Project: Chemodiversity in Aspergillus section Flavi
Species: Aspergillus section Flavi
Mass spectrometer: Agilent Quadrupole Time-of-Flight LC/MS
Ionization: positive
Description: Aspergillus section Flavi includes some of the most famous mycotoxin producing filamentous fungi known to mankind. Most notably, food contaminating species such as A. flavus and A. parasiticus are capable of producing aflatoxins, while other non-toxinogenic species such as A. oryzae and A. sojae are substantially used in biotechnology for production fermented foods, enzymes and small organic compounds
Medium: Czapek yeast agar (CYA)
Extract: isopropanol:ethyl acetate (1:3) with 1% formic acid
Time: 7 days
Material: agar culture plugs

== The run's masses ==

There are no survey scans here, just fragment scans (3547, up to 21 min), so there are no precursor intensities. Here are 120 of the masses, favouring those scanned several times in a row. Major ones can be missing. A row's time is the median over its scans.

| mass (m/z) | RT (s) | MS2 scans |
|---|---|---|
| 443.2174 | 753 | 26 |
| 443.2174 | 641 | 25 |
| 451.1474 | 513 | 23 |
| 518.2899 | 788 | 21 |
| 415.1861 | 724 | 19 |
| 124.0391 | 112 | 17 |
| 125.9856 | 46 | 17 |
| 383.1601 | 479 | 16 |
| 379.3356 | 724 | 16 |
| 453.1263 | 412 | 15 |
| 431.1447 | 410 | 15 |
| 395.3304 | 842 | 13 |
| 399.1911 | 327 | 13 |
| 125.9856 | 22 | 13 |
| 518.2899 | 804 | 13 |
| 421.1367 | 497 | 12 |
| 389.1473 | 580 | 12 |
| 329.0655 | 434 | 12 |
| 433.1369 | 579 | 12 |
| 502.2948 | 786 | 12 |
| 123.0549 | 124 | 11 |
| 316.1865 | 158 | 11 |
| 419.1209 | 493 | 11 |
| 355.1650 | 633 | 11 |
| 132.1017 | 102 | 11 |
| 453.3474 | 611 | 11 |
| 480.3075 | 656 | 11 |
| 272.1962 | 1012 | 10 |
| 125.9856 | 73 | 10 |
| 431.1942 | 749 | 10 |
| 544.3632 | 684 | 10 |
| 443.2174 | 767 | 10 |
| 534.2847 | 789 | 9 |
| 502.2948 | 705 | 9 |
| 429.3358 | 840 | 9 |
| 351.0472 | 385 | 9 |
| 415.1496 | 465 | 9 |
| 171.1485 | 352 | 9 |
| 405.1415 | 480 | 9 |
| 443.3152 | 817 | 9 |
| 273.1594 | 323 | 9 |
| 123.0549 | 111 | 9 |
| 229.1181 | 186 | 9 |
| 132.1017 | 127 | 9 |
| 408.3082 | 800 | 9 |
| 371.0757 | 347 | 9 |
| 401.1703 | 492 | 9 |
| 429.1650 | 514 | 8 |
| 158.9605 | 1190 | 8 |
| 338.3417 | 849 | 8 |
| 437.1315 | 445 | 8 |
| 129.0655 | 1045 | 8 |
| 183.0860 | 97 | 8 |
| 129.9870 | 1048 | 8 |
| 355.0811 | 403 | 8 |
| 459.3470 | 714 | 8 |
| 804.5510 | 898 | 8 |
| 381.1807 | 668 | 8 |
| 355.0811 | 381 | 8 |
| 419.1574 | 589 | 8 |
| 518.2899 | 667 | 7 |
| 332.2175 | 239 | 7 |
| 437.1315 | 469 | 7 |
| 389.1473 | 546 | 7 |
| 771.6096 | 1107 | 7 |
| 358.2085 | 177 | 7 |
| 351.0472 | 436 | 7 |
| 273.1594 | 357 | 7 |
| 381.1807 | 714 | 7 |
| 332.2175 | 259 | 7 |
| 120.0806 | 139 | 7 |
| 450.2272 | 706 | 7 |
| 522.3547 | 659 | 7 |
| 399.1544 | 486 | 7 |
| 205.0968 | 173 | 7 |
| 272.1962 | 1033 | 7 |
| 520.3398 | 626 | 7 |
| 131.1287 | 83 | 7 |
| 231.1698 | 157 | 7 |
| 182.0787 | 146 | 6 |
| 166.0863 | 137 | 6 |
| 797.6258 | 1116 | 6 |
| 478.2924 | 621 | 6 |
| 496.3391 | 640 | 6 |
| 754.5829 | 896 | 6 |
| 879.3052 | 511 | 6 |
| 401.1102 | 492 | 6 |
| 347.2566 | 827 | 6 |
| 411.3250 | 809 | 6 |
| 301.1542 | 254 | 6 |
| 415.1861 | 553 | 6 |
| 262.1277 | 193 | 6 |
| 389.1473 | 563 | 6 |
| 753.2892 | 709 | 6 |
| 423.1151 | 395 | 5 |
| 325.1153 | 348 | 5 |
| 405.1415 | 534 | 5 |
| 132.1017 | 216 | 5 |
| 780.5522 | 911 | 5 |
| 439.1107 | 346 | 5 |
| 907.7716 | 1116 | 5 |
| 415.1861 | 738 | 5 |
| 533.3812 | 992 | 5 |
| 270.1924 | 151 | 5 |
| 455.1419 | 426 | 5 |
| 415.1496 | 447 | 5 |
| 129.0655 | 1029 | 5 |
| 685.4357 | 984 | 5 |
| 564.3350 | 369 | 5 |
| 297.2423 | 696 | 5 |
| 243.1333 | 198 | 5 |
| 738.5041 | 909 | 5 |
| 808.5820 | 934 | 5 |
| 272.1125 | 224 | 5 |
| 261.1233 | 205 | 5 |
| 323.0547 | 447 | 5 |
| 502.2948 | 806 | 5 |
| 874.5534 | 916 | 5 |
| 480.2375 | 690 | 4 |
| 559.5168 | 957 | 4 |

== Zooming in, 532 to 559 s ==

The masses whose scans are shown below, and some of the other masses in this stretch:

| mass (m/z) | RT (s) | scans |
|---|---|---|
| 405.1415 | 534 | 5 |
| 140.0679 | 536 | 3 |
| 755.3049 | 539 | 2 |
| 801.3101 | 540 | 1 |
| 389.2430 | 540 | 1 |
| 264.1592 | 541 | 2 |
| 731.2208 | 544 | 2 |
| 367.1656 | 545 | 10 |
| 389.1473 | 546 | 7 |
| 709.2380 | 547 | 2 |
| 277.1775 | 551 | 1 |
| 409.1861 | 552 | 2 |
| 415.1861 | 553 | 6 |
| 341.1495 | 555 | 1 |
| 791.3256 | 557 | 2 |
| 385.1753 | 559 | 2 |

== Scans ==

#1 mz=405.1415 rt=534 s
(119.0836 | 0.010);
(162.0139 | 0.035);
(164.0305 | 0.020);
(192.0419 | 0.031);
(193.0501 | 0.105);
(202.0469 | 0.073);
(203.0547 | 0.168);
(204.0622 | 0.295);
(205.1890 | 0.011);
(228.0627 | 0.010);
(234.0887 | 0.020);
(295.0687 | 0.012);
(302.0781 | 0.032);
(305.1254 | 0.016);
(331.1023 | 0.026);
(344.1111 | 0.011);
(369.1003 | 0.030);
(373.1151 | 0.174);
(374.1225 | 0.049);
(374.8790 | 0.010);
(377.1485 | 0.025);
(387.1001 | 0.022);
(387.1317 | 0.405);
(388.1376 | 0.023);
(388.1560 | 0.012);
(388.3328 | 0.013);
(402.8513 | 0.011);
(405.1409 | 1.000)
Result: Ion C21H22N2NaO5+, likely [M+Na]+ of C21H22N2O5; structure open. Confidence 0.90.
Peaks:
- 192.0419: C11H7NNaO+
- 193.0501: C10H9O4+
- 202.0469: C9H9NNaO3+
- 203.0547: C9H10NNaO3+•
- 204.0622: C9H11NNaO3+
- 234.0887: C14H13NNaO+
- 302.0781: C17H13NNaO3+
- 373.1151: C20H18N2NaO4+ (loss of CH4O)
- 374.1225: C20H19N2NaO4+•
- 377.1485: C20H22N2NaO4+ (loss of CO)
- 387.1317: C21H20N2NaO4+ (loss of H2O)
- 405.1409: C21H22N2NaO5+ (precursor)

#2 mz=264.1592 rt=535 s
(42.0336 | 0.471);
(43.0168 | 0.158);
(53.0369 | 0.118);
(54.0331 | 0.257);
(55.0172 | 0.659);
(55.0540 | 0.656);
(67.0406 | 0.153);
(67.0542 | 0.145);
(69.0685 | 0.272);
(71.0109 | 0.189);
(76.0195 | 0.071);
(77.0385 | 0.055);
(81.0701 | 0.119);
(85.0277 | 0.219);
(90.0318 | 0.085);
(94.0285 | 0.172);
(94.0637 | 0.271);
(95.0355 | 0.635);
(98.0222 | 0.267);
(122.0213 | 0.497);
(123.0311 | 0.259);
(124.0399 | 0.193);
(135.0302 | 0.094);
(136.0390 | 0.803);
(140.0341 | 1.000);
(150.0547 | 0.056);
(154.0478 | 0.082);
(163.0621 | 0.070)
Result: Ion C15H22NO3+, likely [M+H]+ of C15H21NO3; structure open. Confidence 0.93.
Ranked candidates for C15H21NO3 [M+H]+:
- Pyridoxatin, C=CC1CC(C)CC(C)C1c1c(O)ccn(O)c1=O (0.48)
- C=C(C)C1CCC(C)CC1c1c(O)ccn(O)c1=O (0.06)
- CC1CCC2C(C1)c1c(ccn(O)c1=O)OC2(C)C (0.06)
- something else (0.40)
Peaks:
- 42.0336: C2H4N+
- 43.0168: C2H3O+
- 54.0331: C3H4N+
- 55.0172: C3H3O+
- 55.0540: C4H7+
- 67.0542: C5H7+
- 77.0385: C6H5+
- 81.0701: C6H9+
- 85.0277: C4H5O2+
- 94.0285: C5H4NO+
- 95.0355: C5H5NO+•
- 123.0311: C6H5NO2+•
- 124.0399: C6H6NO2+
- 136.0390: C7H6NO2+
- 140.0341: C6H6NO3+
- 150.0547: C8H8NO2+

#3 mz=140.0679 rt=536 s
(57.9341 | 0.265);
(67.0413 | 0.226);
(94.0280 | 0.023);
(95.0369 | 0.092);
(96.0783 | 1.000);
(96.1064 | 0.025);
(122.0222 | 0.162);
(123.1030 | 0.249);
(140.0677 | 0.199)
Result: Ion C5H11NNaO2+, likely [M+Na]+ of C5H11NO2; structure open. A better scan would help confirm this. Confidence 0.80.
Peaks:
- 96.0783: C4H11NNa+ (loss of CO2)
- 140.0677: C5H11NNaO2+ (precursor)

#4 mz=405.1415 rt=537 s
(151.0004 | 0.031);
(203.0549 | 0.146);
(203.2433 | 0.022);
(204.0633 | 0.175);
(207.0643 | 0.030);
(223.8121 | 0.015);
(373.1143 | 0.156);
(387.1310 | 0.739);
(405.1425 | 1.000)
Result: Ion C21H22N2NaO5+, likely [M+Na]+ of C21H22N2O5; structure open. Confidence 0.74.
Ranked candidates for C21H22N2O5 [M+Na]+:
- 3-hydroxysperadine A, CC(O)=C1C(=O)C2C3C(Cc4cccc5c4C3(O)C(=O)N5C)C(C)(C)N2C1=O (0.10)
- something else (0.90)
Peaks:
- 151.0004: C5H4NaO4+
- 203.0549: C9H10NNaO3+•
- 204.0633: C9H11NNaO3+
- 207.0643: C11H11O4+
- 373.1143: C20H18N2NaO4+ (loss of CH4O)
- 387.1310: C21H20N2NaO4+ (loss of H2O)
- 405.1425: C21H22N2NaO5+ (precursor)

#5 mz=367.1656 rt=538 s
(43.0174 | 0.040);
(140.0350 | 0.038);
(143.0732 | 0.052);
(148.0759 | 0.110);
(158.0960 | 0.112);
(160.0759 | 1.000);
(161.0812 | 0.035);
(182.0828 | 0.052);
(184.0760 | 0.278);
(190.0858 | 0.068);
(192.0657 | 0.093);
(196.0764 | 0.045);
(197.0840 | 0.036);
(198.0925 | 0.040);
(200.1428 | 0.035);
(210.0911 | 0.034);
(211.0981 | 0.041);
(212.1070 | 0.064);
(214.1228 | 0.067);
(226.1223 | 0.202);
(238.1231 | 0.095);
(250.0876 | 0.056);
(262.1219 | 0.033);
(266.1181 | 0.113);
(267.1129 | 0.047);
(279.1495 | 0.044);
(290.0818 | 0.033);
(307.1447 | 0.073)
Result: Ion C21H23N2O4+, likely [M+H]+ of C21H22N2O4; structure open. Confidence 0.94.
Ranked candidates for C21H22N2O4 [M+H]+:
- Speradine a, CC(=O)C1=C(O)C2C3C4C(=O)N(C)c5cccc(c54)CC3C(C)(C)N2C1=O (0.42)
- something else (0.58)
Peaks:
- 148.0759: C9H10NO+
- 158.0960: C11H12N+
- 160.0759: C10H10NO+
- 184.0760: C12H10NO+
- 190.0858: C11H12NO2+
- 192.0657: C10H10NO3+
- 196.0764: C13H10NO+
- 212.1070: C14H14NO+
- 214.1228: C14H16NO+
- 226.1223: C15H16NO+
- 238.1231: C16H16NO+
- 266.1181: C17H16NO2+
- 267.1129: C16H15N2O2+
- 279.1495: C18H19N2O+ (loss of C3H4O3)
- 307.1447: C19H19N2O2+ (loss of C2H4O2)

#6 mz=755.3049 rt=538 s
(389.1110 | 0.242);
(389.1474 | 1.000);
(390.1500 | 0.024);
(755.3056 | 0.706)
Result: Ion C42H44N4NaO8+, likely [2M+Na]+ of C21H22N2O4; structure open. Another ion of the same compound would help confirm this. Confidence 0.89.

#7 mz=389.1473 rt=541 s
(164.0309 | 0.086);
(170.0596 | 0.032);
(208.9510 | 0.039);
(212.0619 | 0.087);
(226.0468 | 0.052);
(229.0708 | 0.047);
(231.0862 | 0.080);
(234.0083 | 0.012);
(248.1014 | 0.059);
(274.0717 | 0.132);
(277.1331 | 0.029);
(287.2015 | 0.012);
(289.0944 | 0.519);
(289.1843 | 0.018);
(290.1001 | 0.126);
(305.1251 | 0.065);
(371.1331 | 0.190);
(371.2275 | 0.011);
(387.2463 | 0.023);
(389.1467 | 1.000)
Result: Ion C21H22N2NaO4+, likely [M+Na]+ of C21H22N2O4; structure open. Another ion of the same compound would help confirm this. Confidence 0.85.
Peaks:
- 164.0309: C6H7NNaO3+
- 170.0596: C11H8NO+
- 226.0468: C11H9NNaO3+
- 231.0862: C11H14NNaO3+•
- 248.1014: C12H17NaO4+•
- 274.0717: C15H11N2NaO2+•
- 277.1331: C18H17N2O+
- 289.0944: C16H14N2NaO2+
- 305.1251: C17H18N2NaO2+ (loss of C4H4O2)
- 389.1467: C21H22N2NaO4+ (precursor)

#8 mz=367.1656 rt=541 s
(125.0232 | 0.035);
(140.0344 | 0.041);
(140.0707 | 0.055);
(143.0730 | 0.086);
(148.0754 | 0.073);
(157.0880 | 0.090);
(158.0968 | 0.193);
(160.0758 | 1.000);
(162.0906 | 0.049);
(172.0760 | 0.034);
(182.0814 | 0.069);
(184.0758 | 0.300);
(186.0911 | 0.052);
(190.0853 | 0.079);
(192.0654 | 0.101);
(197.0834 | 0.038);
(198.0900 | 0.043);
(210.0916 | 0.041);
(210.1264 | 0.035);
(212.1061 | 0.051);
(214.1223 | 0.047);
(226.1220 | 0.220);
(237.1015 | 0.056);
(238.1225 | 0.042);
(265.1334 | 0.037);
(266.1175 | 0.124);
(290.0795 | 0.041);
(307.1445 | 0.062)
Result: Candidate ion formulas, none certain: C21H23N2O4+, score 0.72. Top candidate: [M+H]+ of C21H22N2O4. If C21H23N2O4+: assigned product ions: 307.1445 C19H19N2O2+, 290.0795 C18H12NO3+, 266.1175 C17H16NO2+, 238.1225 C16H16NO+, 237.1015 C15H13N2O+, 226.1220 C15H16NO+, 214.1223 C14H16NO+, 212.1061 C14H14NO+, 210.0916 C14H12NO+, 192.0654 C10H10NO3+, 190.0853 C11H12NO2+, 186.0911 C12H12NO+, 184.0758 C12H10NO+, 182.0814 C9H12NO3+, 162.0906 C10H12NO+, 160.0758 C10H10NO+, 158.0968 C11H12N+, 148.0754 C9H10NO+, 140.0707 C7H10NO2+, 140.0344 C6H6NO3+.

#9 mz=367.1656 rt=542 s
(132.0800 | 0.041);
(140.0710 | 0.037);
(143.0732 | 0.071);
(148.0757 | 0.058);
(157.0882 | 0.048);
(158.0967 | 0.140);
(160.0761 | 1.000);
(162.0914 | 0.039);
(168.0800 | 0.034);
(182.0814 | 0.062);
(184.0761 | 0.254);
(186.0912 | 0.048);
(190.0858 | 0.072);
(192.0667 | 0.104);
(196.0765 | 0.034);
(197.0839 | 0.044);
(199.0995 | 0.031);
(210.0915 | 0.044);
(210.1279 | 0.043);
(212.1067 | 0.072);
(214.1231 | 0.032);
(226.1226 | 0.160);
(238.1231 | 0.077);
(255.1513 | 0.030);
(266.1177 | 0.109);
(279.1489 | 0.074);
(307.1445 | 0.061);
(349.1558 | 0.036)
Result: Ion C21H23N2O4+, likely [M+H]+ of C21H22N2O4; structure open. Confidence 0.95.
Ranked candidates for C21H22N2O4 [M+H]+:
- Speradine a, CC(=O)C1=C(O)C2C3C4C(=O)N(C)c5cccc(c54)CC3C(C)(C)N2C1=O (0.42)
- something else (0.58)
Peaks:
- 132.0800: C9H10N+
- 148.0757: C9H10NO+
- 158.0967: C11H12N+
- 160.0761: C10H10NO+
- 182.0814: C9H12NO3+
- 184.0761: C12H10NO+
- 186.0912: C12H12NO+
- 190.0858: C11H12NO2+
- 210.0915: C14H12NO+
- 210.1279: C15H16N+
- 212.1067: C14H14NO+
- 226.1226: C15H16NO+
- 238.1231: C16H16NO+
- 266.1177: C17H16NO2+
- 279.1489: C18H19N2O+ (loss of C3H4O3)
- 307.1445: C19H19N2O2+ (loss of C2H4O2)

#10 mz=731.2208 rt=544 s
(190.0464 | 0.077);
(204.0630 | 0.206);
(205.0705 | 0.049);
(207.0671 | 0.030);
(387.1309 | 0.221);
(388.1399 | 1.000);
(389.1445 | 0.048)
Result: Candidate ion formulas, none certain: C39H36N2NaO11+, score 0.21.

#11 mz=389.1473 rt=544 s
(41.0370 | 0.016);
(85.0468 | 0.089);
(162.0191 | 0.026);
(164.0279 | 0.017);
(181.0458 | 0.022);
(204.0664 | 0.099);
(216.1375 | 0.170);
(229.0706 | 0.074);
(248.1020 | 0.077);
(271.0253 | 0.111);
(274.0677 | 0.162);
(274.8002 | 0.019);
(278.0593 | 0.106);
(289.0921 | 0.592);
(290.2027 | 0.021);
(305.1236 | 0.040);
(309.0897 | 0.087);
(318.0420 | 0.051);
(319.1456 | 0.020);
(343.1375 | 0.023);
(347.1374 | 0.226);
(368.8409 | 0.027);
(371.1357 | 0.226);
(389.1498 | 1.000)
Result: Ion C16H18FN8O3+; neutral C16H17FN8O3, RDBE 12; structure open.
Peaks:
- 248.1020: C12H14N3O3+
- 274.0677: C10H8N7O3+
- 289.0921: C11H11N7O3+•
- 309.0897: C15H10FN6O+
- 347.1374: C14H16FN8O2+ (loss of C2H2O)
- 371.1357: C16H16FN8O2+ (loss of H2O)
- 389.1498: C16H18FN8O3+ (precursor)

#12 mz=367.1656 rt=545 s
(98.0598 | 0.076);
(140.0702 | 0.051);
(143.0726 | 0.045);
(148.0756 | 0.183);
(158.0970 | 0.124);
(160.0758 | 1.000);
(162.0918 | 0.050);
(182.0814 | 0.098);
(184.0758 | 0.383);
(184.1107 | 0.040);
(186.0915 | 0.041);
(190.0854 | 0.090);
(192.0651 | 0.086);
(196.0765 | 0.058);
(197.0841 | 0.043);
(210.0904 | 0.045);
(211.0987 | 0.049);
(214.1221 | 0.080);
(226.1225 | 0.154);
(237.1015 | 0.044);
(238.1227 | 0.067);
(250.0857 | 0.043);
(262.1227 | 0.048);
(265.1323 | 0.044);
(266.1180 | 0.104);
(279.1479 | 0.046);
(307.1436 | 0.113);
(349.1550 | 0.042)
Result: Candidate ion formulas, none certain: C21H23N2O4+, score 0.89. Top candidate: [M+H]+ of C21H22N2O4. If C21H23N2O4+: fragments: 349.1550 C21H21N2O3+, 307.1436 C19H19N2O2+, 279.1479 C18H19N2O+, 266.1180 C17H16NO2+, 265.1323 C17H17N2O+, 262.1227 C18H16NO+, 250.0857 C16H12NO2+, 238.1227 C16H16NO+, 237.1015 C15H13N2O+, 226.1225 C15H16NO+, 214.1221 C14H16NO+, 210.0904 C14H12NO+, 192.0651 C10H10NO3+, 190.0854 C11H12NO2+, 186.0915 C12H12NO+, 184.0758 C12H10NO+, 182.0814 C9H12NO3+, 162.0918 C10H12NO+, 160.0758 C10H10NO+, 158.0970 C11H12N+, 148.0756 C9H10NO+, 140.0702 C7H10NO2+, 98.0598 C5H8NO+. Losses from the precursor: C2H4O2 to 307.1436.

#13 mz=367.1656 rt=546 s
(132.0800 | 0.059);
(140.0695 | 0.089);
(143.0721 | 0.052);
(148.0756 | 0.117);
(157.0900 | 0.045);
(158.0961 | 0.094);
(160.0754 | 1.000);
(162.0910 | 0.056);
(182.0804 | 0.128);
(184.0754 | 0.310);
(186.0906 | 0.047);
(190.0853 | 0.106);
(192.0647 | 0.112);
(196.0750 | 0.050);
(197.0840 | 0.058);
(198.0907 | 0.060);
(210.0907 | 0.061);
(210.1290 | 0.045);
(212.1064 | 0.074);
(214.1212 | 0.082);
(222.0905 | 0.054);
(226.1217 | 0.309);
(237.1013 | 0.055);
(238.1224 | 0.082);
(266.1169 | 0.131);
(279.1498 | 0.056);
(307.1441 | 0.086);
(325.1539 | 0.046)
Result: Candidate ion formulas, none certain: C21H23N2O4+, score 0.69. Top candidate: [M+H]+ of C21H22N2O4. If C21H23N2O4+: fragments: 325.1539 C19H21N2O3+, 307.1441 C19H19N2O2+, 279.1498 C18H19N2O+, 266.1169 C17H16NO2+, 238.1224 C16H16NO+, 237.1013 C15H13N2O+, 226.1217 C15H16NO+, 222.0905 C15H12NO+, 212.1064 C14H14NO+, 210.0907 C14H12NO+, 198.0907 C13H12NO+, 196.0750 C13H10NO+, 192.0647 C10H10NO3+, 190.0853 C11H12NO2+, 186.0906 C12H12NO+, 184.0754 C12H10NO+, 182.0804 C9H12NO3+, 162.0910 C10H12NO+, 160.0754 C10H10NO+, 158.0961 C11H12N+, 148.0756 C9H10NO+, 140.0695 C7H10NO2+, 132.0800 C9H10N+.

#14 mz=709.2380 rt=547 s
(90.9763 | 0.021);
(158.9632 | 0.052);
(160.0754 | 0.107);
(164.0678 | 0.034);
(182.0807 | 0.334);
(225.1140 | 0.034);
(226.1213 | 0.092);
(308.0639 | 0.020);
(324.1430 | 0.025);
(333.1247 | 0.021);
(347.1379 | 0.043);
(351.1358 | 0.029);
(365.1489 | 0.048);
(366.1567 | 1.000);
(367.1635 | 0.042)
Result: Candidate ion formulas, none certain: C39H37N2O11+, score 0.20.

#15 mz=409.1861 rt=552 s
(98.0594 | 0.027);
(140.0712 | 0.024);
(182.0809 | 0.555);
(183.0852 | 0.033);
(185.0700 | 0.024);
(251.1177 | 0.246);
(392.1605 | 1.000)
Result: Best ion formula, uncertain: C22H25N4O4+. Confidence 0.66.
Peaks:
- 182.0809: C9H12NO3+
- 251.1177: C16H15N2O+
- 392.1605: C22H22N3O4+ (loss of NH3)

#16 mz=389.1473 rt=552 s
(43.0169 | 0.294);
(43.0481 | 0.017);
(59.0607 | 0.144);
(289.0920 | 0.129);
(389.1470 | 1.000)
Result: Best ion formula, uncertain: C21H22N2NaO4+. A better scan would help confirm this. Confidence 0.76.
Peaks:
- 43.0169: C2H3O+
- 59.0607: C2H7N2+
- 389.1470: C21H22N2NaO4+ (precursor)

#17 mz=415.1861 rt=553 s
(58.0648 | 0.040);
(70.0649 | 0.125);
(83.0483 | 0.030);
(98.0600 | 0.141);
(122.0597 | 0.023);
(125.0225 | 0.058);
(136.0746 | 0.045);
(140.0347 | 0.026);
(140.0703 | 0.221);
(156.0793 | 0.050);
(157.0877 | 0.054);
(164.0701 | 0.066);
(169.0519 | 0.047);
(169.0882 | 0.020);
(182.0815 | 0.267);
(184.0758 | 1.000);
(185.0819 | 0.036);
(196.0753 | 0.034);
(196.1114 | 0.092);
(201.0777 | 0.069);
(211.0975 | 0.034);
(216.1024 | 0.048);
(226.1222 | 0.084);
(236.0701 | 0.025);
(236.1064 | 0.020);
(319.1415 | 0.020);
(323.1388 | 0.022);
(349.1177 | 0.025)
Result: Candidate ion formulas, none certain: C22H27N2O6+, score 0.71. Top candidate: [M+H]+ of C22H26N2O6. If C22H27N2O6+: fragments: 226.1222 C15H16NO+, 216.1024 C13H14NO2+, 196.1114 C14H14N+, 184.0758 C12H10NO+, 182.0815 C9H12NO3+, 164.0701 C9H10NO2+, 140.0703 C7H10NO2+, 136.0746 C8H10NO+, 125.0225 C6H5O3+, 98.0600 C5H8NO+, 70.0649 C4H8N+, 58.0648 C3H8N+.

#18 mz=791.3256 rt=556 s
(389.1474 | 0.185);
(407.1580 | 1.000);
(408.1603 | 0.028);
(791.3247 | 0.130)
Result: Best ion formula, uncertain: C42H48N4NaO10+. Confidence 0.66.

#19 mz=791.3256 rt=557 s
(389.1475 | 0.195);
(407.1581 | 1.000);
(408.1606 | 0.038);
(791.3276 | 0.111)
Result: Best ion formula, uncertain: C42H48N4NaO10+. Confidence 0.66.

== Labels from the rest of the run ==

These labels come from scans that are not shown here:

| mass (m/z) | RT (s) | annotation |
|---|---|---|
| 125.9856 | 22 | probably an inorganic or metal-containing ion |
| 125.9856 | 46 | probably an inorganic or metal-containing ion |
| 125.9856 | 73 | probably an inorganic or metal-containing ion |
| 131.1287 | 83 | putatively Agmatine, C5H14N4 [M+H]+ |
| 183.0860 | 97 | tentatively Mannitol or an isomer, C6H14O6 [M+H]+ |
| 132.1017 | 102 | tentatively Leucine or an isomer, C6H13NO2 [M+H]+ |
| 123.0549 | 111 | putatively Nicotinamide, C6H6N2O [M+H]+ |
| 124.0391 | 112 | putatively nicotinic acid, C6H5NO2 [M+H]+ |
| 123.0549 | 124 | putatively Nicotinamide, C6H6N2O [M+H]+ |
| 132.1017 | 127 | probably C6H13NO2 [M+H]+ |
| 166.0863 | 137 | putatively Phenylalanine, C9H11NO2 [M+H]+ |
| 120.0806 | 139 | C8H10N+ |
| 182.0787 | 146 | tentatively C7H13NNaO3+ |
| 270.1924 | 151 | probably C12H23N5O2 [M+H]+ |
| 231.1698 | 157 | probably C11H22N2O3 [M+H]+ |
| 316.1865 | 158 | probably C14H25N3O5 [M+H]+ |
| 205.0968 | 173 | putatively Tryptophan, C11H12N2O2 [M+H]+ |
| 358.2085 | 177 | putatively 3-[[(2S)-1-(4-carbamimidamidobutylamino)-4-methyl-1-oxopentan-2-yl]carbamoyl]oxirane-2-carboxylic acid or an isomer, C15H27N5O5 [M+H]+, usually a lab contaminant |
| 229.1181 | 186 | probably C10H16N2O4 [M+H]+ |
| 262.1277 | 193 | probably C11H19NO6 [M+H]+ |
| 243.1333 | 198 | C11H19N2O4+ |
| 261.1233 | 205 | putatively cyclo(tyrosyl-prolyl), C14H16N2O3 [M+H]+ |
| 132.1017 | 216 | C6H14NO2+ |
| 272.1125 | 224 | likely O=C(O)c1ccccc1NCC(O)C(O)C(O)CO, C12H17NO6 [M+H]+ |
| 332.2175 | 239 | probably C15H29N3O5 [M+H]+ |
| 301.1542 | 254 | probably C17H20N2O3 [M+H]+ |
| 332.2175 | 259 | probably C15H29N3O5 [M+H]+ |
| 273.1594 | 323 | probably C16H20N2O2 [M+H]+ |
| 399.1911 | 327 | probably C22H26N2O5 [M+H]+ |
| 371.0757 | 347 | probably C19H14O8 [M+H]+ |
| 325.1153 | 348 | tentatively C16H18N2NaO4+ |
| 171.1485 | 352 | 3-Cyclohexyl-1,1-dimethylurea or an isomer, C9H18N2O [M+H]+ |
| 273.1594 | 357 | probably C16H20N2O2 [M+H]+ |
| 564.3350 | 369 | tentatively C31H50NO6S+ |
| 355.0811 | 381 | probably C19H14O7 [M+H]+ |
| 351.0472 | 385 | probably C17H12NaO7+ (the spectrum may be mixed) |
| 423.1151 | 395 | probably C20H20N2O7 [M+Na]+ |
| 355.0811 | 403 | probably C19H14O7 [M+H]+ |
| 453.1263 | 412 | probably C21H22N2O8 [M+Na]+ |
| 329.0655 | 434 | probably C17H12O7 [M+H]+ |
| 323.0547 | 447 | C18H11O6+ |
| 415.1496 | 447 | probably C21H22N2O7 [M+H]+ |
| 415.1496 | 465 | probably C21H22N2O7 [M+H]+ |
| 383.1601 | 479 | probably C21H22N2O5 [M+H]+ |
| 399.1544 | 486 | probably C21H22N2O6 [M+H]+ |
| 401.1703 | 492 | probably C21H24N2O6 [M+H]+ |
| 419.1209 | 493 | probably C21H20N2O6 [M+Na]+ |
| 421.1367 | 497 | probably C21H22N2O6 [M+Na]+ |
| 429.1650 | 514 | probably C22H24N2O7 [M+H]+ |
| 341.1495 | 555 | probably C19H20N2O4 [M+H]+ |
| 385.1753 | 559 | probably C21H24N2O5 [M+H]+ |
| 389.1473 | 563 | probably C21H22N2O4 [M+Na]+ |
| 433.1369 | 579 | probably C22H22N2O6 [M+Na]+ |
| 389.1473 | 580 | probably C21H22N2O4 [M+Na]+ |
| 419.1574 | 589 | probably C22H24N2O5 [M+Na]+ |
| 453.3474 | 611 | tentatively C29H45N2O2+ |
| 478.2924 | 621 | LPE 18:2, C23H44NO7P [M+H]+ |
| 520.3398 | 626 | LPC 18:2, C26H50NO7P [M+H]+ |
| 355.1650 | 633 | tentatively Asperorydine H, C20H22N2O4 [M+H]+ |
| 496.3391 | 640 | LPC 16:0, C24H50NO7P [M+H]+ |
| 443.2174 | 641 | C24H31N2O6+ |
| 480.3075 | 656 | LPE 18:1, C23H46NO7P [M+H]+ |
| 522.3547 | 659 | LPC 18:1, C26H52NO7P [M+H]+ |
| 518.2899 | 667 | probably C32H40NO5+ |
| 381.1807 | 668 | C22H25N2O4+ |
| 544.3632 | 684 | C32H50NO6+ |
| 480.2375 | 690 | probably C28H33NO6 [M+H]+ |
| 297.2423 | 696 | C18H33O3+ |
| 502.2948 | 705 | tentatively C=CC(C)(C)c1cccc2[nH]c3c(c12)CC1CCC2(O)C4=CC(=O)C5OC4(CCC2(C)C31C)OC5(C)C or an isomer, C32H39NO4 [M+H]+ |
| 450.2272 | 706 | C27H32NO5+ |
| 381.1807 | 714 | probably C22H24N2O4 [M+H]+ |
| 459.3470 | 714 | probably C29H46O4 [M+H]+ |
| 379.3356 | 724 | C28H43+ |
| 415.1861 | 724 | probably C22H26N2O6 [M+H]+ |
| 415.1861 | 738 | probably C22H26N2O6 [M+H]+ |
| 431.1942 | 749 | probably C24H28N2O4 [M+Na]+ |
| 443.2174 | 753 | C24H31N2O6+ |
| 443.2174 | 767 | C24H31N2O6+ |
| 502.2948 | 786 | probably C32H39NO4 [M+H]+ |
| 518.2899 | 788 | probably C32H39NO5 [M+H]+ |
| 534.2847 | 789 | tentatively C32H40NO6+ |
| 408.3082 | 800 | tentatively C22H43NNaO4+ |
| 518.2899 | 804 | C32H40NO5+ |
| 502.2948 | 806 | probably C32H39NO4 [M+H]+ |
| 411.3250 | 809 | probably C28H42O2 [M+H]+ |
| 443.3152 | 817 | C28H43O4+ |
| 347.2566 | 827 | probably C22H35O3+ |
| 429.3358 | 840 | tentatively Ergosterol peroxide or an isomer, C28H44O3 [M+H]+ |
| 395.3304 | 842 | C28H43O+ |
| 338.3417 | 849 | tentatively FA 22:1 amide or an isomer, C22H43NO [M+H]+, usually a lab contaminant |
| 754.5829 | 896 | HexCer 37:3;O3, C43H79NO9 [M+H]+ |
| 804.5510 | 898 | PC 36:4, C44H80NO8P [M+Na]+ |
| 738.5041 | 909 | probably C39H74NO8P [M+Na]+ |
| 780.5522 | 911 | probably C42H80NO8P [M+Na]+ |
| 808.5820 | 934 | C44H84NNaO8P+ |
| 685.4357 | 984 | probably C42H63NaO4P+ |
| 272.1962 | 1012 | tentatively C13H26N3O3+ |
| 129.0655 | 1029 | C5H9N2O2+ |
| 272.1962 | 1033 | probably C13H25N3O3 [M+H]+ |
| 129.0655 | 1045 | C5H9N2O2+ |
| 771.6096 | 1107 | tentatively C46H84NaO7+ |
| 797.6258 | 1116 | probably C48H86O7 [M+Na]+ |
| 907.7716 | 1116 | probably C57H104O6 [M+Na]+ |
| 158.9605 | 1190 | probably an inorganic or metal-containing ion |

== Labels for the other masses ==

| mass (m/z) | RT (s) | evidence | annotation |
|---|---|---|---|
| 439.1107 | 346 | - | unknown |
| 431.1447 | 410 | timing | probably [M+H]+ of the molecule that gives 453.1263 (C21H22N2O8) |
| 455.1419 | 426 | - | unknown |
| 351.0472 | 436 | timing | probably [M+Na]+ of the molecule that gives 329.0655 (C17H12O7) |
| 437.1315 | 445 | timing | probably [M+Na]+ of the molecule that gives 415.1496 (C21H22N2O7) |
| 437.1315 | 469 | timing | probably [M+Na]+ of the molecule that gives 415.1496 (C21H22N2O7) |
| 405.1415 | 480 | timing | probably [M+Na]+ of the molecule that gives 383.1601 (C21H22N2O5) |
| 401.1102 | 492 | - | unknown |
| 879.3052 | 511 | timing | probably [2M+Na]+ of the molecule that gives 429.1650 (C22H24N2O7) |
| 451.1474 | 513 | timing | probably [M+Na]+ of the molecule that gives 429.1650 (C22H24N2O7) |
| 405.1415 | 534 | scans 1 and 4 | probably C21H22N2O5 [M+Na]+ |
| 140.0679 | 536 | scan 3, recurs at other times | probably C5H11NO2 [M+Na]+ (perhaps background, or a peak's tail) |
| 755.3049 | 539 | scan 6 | probably C21H22N2O4 [2M+Na]+ |
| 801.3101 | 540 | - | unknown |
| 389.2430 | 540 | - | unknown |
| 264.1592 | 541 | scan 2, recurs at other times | probably C15H21NO3 [M+H]+ (perhaps background, or a peak's tail) |
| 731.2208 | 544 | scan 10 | unknown |
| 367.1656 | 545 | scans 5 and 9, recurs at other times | probably C21H22N2O4 [M+H]+ (perhaps background, or a peak's tail) |
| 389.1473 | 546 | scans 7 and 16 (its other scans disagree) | probably C21H22N2O4 [M+Na]+ |
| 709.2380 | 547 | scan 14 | unknown |
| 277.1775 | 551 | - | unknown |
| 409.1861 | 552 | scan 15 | tentatively C22H25N4O4+ |
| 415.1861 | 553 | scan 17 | unknown |
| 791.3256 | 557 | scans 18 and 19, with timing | probably [2M+Na]+ of the molecule that gives 385.1753 (C21H24N2O5) |
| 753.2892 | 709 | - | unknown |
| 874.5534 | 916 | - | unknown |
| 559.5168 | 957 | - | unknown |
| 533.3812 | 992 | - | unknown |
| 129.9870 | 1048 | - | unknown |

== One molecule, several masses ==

- At 412 s, 2 masses probably come from one molecule, C21H22N2O8: 453.1263 [M+Na]+ and 431.1447 [M+H]+.
- At 434 s, 2 masses probably come from one molecule, C17H12O7: 329.0655 [M+H]+ and 351.0472 [M+Na]+.
- At 447 s, 2 masses probably come from one molecule, C21H22N2O7: 415.1496 [M+H]+ and 437.1315 [M+Na]+.
- At 465 s, 2 masses probably come from one molecule, C21H22N2O7: 415.1496 [M+H]+ and 437.1315 [M+Na]+.
- At 479 s, 2 masses probably come from one molecule, C21H22N2O5: 383.1601 [M+H]+ and 405.1415 [M+Na]+.
- At 514 s, 3 masses probably come from one molecule, C22H24N2O7: 429.1650 [M+H]+, 451.1474 [M+Na]+ and 879.3052 [2M+Na]+.
- At 559 s, 2 masses probably come from one molecule, C21H24N2O5: 385.1753 [M+H]+ and 791.3256 [2M+Na]+.